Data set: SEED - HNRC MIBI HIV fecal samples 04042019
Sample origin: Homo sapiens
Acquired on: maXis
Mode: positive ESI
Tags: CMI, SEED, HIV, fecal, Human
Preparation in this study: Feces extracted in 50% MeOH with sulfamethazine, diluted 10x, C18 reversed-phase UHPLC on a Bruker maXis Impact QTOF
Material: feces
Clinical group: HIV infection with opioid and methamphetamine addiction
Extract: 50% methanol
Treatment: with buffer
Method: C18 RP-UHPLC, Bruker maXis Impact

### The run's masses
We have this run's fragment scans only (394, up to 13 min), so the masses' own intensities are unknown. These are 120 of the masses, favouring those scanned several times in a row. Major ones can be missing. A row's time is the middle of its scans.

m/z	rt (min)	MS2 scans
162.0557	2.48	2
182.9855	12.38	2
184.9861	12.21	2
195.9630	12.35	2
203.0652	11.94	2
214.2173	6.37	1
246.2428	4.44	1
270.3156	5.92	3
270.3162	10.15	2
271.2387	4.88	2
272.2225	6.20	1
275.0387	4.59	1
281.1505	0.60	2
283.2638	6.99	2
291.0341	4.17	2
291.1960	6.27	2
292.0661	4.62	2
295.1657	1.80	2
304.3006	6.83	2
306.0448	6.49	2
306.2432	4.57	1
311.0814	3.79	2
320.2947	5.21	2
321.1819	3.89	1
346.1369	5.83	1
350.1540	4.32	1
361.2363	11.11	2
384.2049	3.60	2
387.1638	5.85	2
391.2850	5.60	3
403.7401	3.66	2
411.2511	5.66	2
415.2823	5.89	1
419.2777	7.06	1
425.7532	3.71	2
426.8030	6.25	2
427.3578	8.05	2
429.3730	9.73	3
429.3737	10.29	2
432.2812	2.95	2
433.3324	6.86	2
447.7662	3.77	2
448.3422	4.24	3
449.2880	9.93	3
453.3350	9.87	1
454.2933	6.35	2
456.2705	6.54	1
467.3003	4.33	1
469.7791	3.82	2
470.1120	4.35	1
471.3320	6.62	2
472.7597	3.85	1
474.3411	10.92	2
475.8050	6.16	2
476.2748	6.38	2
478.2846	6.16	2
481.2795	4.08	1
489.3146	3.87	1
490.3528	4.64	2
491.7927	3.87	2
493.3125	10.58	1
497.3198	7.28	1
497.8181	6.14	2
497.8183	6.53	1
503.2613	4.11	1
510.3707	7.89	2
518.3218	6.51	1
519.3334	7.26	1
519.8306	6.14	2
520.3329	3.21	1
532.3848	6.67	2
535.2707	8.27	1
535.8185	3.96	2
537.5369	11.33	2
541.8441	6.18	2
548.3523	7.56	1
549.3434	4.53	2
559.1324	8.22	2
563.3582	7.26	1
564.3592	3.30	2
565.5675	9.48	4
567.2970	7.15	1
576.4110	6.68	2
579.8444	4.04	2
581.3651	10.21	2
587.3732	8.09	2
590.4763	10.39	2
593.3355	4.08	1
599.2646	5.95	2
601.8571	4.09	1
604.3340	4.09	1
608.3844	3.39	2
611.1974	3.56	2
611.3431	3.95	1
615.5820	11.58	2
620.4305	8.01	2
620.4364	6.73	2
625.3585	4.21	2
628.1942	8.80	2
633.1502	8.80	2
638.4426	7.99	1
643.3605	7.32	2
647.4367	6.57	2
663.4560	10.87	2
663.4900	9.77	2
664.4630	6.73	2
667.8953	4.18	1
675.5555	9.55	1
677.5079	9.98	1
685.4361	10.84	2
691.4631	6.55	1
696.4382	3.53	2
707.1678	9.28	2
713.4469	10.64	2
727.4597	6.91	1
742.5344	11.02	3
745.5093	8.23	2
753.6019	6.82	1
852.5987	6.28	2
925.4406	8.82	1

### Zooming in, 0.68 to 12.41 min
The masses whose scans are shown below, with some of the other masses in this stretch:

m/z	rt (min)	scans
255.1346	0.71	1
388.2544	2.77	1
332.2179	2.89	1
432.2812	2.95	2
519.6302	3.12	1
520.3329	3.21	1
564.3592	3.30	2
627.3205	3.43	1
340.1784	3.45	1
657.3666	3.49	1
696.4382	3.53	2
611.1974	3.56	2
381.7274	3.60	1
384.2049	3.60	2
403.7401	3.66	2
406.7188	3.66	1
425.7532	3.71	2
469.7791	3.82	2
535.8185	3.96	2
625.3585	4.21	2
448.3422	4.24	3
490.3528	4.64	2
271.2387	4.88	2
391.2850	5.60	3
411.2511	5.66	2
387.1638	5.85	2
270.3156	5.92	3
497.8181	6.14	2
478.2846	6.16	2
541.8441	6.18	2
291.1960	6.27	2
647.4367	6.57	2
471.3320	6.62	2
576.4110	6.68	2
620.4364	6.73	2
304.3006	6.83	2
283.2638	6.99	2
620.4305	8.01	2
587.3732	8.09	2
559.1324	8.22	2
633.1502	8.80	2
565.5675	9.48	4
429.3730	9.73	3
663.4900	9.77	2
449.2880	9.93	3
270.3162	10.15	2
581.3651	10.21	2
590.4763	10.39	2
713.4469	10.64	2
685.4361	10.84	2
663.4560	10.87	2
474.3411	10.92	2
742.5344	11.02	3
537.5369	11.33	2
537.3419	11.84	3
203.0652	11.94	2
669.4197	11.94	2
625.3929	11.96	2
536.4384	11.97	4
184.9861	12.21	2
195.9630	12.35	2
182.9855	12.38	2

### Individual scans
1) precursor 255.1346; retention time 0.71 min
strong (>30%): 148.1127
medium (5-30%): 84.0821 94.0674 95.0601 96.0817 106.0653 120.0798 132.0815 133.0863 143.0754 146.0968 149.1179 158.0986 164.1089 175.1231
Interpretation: Ion C12H19N2O4+, likely [M+H]+ of C12H18N2O4; structure open.
Annotated peaks:
- 95.0601 = C5H7N2+ (C7H12O4 lost)
- 96.0817 = C6H10N+ (C6H9NO4 lost)
- 106.0653 = C7H8N+ (C5H11NO4 lost)
- 132.0815 = C9H10N+ (C3H9NO4 lost)
- 133.0863 = C6H13O3+ (C6H6N2O lost)
- 146.0968 = C10H12N+ (C2H7NO4 lost)
- 148.1127 = C10H14N+ (C2H5NO4 lost)
- 175.1231 = C11H15N2+ (CH4O4 lost)

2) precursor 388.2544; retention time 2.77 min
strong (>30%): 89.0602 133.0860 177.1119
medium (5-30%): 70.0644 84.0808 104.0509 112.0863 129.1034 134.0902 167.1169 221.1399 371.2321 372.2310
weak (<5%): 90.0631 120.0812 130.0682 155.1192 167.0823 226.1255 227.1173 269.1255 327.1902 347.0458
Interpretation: [M+NH4]+ of C16H34O9, probably Octaethylene glycol, OCCOCCOCCOCCOCCOCCOCCOCCO. This scan alone may not settle the call.
Ranked candidates for C16H34O9 [M+NH4]+:
- 82% Octaethylene glycol, OCCOCCOCCOCCOCCOCCOCCOCCO
- 18% other
Annotated peaks:
- 89.0602 = C4H9O2+ (*CCOCCO)
- 133.0860 = C6H13O3+ (*CCOCCOCCO)
- 177.1119 = C8H17O4+ (*CCOCCOCCOCCO)

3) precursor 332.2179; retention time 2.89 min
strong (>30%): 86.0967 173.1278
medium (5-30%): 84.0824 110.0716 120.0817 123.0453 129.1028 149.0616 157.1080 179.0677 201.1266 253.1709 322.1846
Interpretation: Best ion formula, uncertain: C15H30N3O5+. This scan alone may not settle the call.

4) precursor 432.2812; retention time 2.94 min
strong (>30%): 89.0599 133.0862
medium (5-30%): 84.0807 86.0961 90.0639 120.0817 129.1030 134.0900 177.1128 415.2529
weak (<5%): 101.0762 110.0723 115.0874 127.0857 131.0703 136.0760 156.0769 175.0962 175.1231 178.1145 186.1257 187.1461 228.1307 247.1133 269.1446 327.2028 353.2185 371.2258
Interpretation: [M+NH4]+ of C18H38O10, probably Nonaethylene glycol, OCCOCCOCCOCCOCCOCCOCCOCCOCCO. Class: Organooxygen compounds.
Ranked candidates for C18H38O10 [M+NH4]+:
- 84% Nonaethylene glycol, OCCOCCOCCOCCOCCOCCOCCOCCOCCO
- 16% other
Annotated peaks:
- 89.0599 = C4H9O2+ (*CCOCCO)
- 133.0862 = C6H13O3+ (*CCOCCOCCO)
- 177.1128 = C8H17O4+ (*CCOCCOCCOCCO)
- 415.2529 = C18H39O10+ (NH3 lost)

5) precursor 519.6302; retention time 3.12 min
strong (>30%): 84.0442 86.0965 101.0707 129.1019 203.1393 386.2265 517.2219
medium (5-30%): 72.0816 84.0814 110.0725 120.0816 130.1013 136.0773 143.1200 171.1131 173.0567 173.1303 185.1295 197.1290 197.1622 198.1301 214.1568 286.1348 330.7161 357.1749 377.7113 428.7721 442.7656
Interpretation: Fragments with one fitting formula: 171.1131 C8H15N2O2+, 120.0816 C8H10N+, 101.0707 C4H9N2O+, 86.0965 C5H12N+, 84.0814 C5H10N+, 84.0442 C4H6NO+, 72.0816 C4H10N+. Often a marker: 120.0816 (phenylalanine immonium), 86.0965 (leucine or isoleucine immonium), 84.0814 (lysine or pipecolate immonium); isomers are possible. No formula scored well. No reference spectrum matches.

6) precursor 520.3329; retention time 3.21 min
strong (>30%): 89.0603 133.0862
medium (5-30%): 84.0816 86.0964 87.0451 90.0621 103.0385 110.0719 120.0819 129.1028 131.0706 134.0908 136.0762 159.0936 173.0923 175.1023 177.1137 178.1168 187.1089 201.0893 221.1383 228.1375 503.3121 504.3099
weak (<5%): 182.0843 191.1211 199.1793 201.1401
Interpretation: [M+NH4]+ of C22H46O12, probably undecaethylene glycol, OCCOCCOCCOCCOCCOCCOCCOCCOCCOCCOCCO. Class: Organooxygen compounds.
Ranked candidates for C22H46O12 [M+NH4]+:
- 89% undecaethylene glycol, OCCOCCOCCOCCOCCOCCOCCOCCOCCOCCOCCO
- 11% other
Annotated peaks:
- 87.0451 = C4H7O2+
- 89.0603 = C4H9O2+ (*CCOCCO)
- 103.0385 = C4H7O3+
- 131.0706 = C6H11O3+
- 133.0862 = C6H13O3+ (*CCOCCOCCO)
- 221.1383 = C10H21O5+ (*CCOCCOCCOCCOCCO)

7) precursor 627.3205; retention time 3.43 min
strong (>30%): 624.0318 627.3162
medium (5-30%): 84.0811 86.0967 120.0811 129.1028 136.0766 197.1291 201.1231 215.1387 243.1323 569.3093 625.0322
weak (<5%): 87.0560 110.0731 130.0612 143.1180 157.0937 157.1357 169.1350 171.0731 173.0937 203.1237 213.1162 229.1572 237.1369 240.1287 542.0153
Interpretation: Fragments with one fitting formula: 136.0766 C8H10NO+, 129.1028 C6H13N2O+, 120.0811 C8H10N+, 87.0560 C3H7N2O+, 86.0967 C5H12N+, 84.0811 C5H10N+. Often a marker: 136.0766 (tyrosine immonium), 120.0811 (phenylalanine immonium), 86.0967 (leucine or isoleucine immonium); isomers are possible. No formula scored well. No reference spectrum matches.

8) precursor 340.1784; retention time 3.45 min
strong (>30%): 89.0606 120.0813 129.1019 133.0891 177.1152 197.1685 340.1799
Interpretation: Best ion formula, uncertain: C14H30NO6S+. This scan alone may not settle the call.
Annotated peaks:
- 89.0606 = C4H9O2+
- 120.0813 = C8H10N+
- 133.0891 = C9H11N+•
- 177.1152 = C11H15NO+•
- 340.1799 = precursor

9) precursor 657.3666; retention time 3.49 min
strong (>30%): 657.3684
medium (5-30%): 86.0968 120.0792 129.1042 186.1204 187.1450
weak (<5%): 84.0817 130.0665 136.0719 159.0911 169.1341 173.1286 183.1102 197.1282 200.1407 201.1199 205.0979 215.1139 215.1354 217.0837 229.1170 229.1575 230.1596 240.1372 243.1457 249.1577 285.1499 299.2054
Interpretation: Fragments with one fitting formula: 169.1341 C9H17N2O+, 86.0968 C5H12N+, 84.0817 C5H10N+. Often a marker: 86.0968 (leucine or isoleucine immonium), 84.0817 (lysine or pipecolate immonium); isomers are possible. No formula scored well. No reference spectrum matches.

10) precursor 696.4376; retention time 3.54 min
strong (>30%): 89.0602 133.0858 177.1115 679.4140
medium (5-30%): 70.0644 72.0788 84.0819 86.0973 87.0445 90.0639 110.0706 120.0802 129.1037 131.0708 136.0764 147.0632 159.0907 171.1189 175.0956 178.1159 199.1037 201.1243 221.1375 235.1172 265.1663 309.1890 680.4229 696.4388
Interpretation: Tentatively HO-PEG15-OH, OCCOCCOCCOCCOCCOCCOCCOCCOCCOCCOCCOCCOCCOCCOCCO (C30H62O16, [M+NH4]+). This scan alone may not settle the call.
Ranked candidates for C30H62O16 [M+NH4]+:
- 69% HO-PEG15-OH, OCCOCCOCCOCCOCCOCCOCCOCCOCCOCCOCCOCCOCCOCCOCCO
- 31% other
Annotated peaks:
- 87.0445 = C4H7O2+
- 89.0602 = C4H9O2+
- 131.0708 = C6H11O3+
- 133.0858 = C6H13O3+
- 235.1172 = C10H19O6+
- 265.1663 = C12H25O6+
- 679.4140 = C30H63O16+ (NH3 lost)
- 696.4388 = precursor

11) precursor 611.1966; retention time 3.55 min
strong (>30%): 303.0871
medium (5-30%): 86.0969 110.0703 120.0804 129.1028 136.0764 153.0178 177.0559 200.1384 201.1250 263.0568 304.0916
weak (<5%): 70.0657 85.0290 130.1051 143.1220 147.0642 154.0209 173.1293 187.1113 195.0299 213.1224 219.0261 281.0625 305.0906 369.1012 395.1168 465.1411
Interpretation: Fragments with one fitting formula: 136.0764 C8H10NO+, 129.1028 C6H13N2O+, 120.0804 C8H10N+, 86.0969 C5H12N+. No formula scored well. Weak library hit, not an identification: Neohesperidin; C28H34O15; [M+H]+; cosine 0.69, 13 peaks.

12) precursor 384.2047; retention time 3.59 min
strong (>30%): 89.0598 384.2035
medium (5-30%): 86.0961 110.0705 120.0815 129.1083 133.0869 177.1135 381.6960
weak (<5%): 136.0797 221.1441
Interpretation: Fragments with one fitting formula: 133.0869 C6H13O3+, 120.0815 C8H10N+, 89.0598 C4H9O2+, 86.0961 C5H12N+. Often a marker: 133.0869 (polyethylene glycol unit), 120.0815 (phenylalanine immonium), 89.0598 (polyethylene glycol unit); isomers are possible. No formula scored well. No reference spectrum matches.

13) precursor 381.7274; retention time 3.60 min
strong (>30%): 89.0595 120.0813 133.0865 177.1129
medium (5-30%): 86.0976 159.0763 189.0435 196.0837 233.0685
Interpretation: Fragments with one fitting formula: 159.0763 C6H11N2O3+, 133.0865 C6H13O3+, 120.0813 C8H10N+, 89.0595 C4H9O2+. Often a marker: 133.0865 (polyethylene glycol unit), 120.0813 (phenylalanine immonium), 89.0595 (polyethylene glycol unit); isomers are possible. No formula scored well. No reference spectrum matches.

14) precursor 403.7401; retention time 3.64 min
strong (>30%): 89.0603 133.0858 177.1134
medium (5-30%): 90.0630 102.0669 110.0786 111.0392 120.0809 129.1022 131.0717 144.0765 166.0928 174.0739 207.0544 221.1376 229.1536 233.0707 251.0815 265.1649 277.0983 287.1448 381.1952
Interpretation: Fragments with one fitting formula: 144.0765 C5H10N3O2+, 120.0809 C8H10N+, 89.0603 C4H9O2+. Often a marker: 89.0603 (polyethylene glycol unit); isomers are possible. No formula scored well. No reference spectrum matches.

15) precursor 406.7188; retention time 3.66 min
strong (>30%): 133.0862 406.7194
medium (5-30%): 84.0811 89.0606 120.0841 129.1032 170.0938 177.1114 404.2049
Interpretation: Fragments with one fitting formula: 133.0862 C6H13O3+, 129.1032 C6H13N2O+, 89.0606 C4H9O2+, 84.0811 C5H10N+. Often a marker: 133.0862 (polyethylene glycol unit), 89.0606 (polyethylene glycol unit), 84.0811 (lysine or pipecolate immonium); isomers are possible. No formula scored well. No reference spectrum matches.

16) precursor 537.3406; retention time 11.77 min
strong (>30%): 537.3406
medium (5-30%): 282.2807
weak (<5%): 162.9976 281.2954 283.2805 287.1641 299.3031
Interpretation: Best ion formula, uncertain: C30H49O8+. This scan alone may not settle the call.

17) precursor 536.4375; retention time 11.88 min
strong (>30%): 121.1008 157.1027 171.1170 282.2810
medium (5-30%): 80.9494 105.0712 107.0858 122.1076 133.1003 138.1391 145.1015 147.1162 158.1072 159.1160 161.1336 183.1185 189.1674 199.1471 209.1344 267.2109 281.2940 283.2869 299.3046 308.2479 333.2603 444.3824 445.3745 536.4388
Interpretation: Mass differences fit C3H9NO2 to 445.3745. Fragments with one fitting formula: 171.1170 C13H15+, 161.1336 C12H17+, 145.1015 C11H13+, 121.1008 C9H13+, 107.0858 C8H11+. No formula scored well. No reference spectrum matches.

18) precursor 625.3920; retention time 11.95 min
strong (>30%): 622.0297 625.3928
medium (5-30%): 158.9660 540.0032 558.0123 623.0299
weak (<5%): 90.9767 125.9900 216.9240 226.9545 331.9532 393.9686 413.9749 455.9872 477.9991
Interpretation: Ion formula C32H58NaO10+; adduct and structure open. Another ion of the same compound would help confirm this. Much of the strong signal is not assigned to this ion.

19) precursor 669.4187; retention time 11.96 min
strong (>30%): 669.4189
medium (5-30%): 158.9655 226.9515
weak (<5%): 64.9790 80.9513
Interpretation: Ion formula C34H62NaO11+; adduct and structure open. Another ion of the same compound would help confirm this.

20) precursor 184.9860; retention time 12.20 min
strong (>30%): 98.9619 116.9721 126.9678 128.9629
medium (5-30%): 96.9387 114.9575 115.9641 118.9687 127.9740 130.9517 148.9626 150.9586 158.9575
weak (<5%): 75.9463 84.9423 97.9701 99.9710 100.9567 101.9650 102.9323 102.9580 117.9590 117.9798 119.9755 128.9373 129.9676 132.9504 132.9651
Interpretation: Reads as inorganic or metal-containing ion.

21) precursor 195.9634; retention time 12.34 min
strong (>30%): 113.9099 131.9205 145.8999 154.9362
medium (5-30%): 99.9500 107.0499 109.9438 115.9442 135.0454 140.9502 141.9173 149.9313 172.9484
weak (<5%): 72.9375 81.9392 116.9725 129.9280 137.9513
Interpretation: Reads as inorganic or metal-containing ion.

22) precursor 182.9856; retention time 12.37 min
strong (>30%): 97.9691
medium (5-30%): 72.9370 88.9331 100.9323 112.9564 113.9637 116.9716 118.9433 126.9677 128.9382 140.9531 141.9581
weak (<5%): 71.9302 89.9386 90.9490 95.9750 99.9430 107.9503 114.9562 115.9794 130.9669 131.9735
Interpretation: Reads as inorganic or metal-containing ion.

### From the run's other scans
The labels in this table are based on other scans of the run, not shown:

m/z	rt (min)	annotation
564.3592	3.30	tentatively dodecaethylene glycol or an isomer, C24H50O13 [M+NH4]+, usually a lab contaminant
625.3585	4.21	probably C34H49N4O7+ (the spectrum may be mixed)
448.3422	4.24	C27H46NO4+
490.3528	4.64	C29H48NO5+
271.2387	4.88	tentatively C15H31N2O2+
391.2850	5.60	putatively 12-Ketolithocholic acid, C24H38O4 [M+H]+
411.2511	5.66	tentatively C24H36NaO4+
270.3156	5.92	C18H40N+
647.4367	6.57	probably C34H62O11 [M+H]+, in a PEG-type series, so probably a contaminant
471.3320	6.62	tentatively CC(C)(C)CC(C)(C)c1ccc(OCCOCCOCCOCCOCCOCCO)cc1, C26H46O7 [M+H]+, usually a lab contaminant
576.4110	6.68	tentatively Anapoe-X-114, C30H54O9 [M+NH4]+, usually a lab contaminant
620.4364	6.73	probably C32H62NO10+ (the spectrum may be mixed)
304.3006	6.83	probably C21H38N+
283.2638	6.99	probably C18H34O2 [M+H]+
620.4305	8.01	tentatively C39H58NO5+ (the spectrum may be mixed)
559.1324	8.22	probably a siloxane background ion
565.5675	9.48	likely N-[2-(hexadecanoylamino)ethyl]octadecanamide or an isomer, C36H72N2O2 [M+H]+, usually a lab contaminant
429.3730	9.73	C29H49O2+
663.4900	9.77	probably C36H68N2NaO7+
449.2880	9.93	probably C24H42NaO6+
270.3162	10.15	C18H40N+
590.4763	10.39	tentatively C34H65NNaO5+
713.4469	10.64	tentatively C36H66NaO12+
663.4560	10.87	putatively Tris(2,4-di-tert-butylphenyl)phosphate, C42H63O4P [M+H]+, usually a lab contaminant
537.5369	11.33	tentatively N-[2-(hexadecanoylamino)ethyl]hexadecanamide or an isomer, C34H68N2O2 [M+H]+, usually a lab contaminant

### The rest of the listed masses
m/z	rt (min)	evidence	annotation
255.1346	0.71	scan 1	probably C12H18N2O4 [M+H]+
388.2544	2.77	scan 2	likely Octaethylene glycol, C16H34O9 [M+NH4]+, usually a lab contaminant
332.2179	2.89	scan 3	tentatively C15H30N3O5+
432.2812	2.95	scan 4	likely Nonaethylene glycol, C18H38O10 [M+NH4]+, usually a lab contaminant
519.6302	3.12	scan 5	not assigned
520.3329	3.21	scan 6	likely undecaethylene glycol, C22H46O12 [M+NH4]+, usually a lab contaminant
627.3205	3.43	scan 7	not assigned
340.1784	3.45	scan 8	tentatively C14H30NO6S+
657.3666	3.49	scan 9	not assigned
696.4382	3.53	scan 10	tentatively HO-PEG15-OH, C30H62O16 [M+NH4]+, usually a lab contaminant
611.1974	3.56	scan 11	not assigned
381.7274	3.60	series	likely an ethoxylated polymer, one of a series 44.026 Da apart in neutral mass
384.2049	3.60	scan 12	not assigned
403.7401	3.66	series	likely an ethoxylated polymer, one of a series 44.026 Da apart in neutral mass
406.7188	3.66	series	likely an ethoxylated polymer, one of a series 44.026 Da apart in neutral mass
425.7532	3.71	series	likely an ethoxylated polymer, one of a series 44.026 Da apart in neutral mass
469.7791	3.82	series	likely an ethoxylated polymer, one of a series 44.026 Da apart in neutral mass
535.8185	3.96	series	likely an ethoxylated polymer, one of a series 44.026 Da apart in neutral mass
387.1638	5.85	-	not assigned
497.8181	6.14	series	likely an ethoxylated polymer, one of a series 44.026 Da apart in neutral mass
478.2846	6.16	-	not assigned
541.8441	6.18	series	likely an ethoxylated polymer, one of a series 44.026 Da apart in neutral mass
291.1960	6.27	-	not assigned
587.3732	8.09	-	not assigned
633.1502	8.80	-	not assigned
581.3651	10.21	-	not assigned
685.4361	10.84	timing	probably [M+Na]+ of the molecule that gives 663.4560 (putatively Tris(2,4-di-tert-butylphenyl)phosphate), usually a lab contaminant
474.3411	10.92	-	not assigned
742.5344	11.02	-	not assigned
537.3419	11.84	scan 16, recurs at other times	tentatively C30H49O8+ (perhaps background, or a peak's tail)
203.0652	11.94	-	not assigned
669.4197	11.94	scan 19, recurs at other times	probably C34H62NaO11+ (perhaps background, or a peak's tail)
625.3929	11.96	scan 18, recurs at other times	probably C32H58NaO10+ (the spectrum may be mixed) (perhaps background, or a peak's tail)
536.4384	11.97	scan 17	not assigned
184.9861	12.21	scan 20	probably an inorganic or metal-containing ion
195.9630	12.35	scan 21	probably an inorganic or metal-containing ion
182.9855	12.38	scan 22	probably an inorganic or metal-containing ion

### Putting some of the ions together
- At 10.87 min, 2 masses probably come from one molecule, putatively Tris(2,4-di-tert-butylphenyl)phosphate (C42H63O4P), usually a lab contaminant: 663.4560 [M+H]+ and 685.4361 [M+Na]+.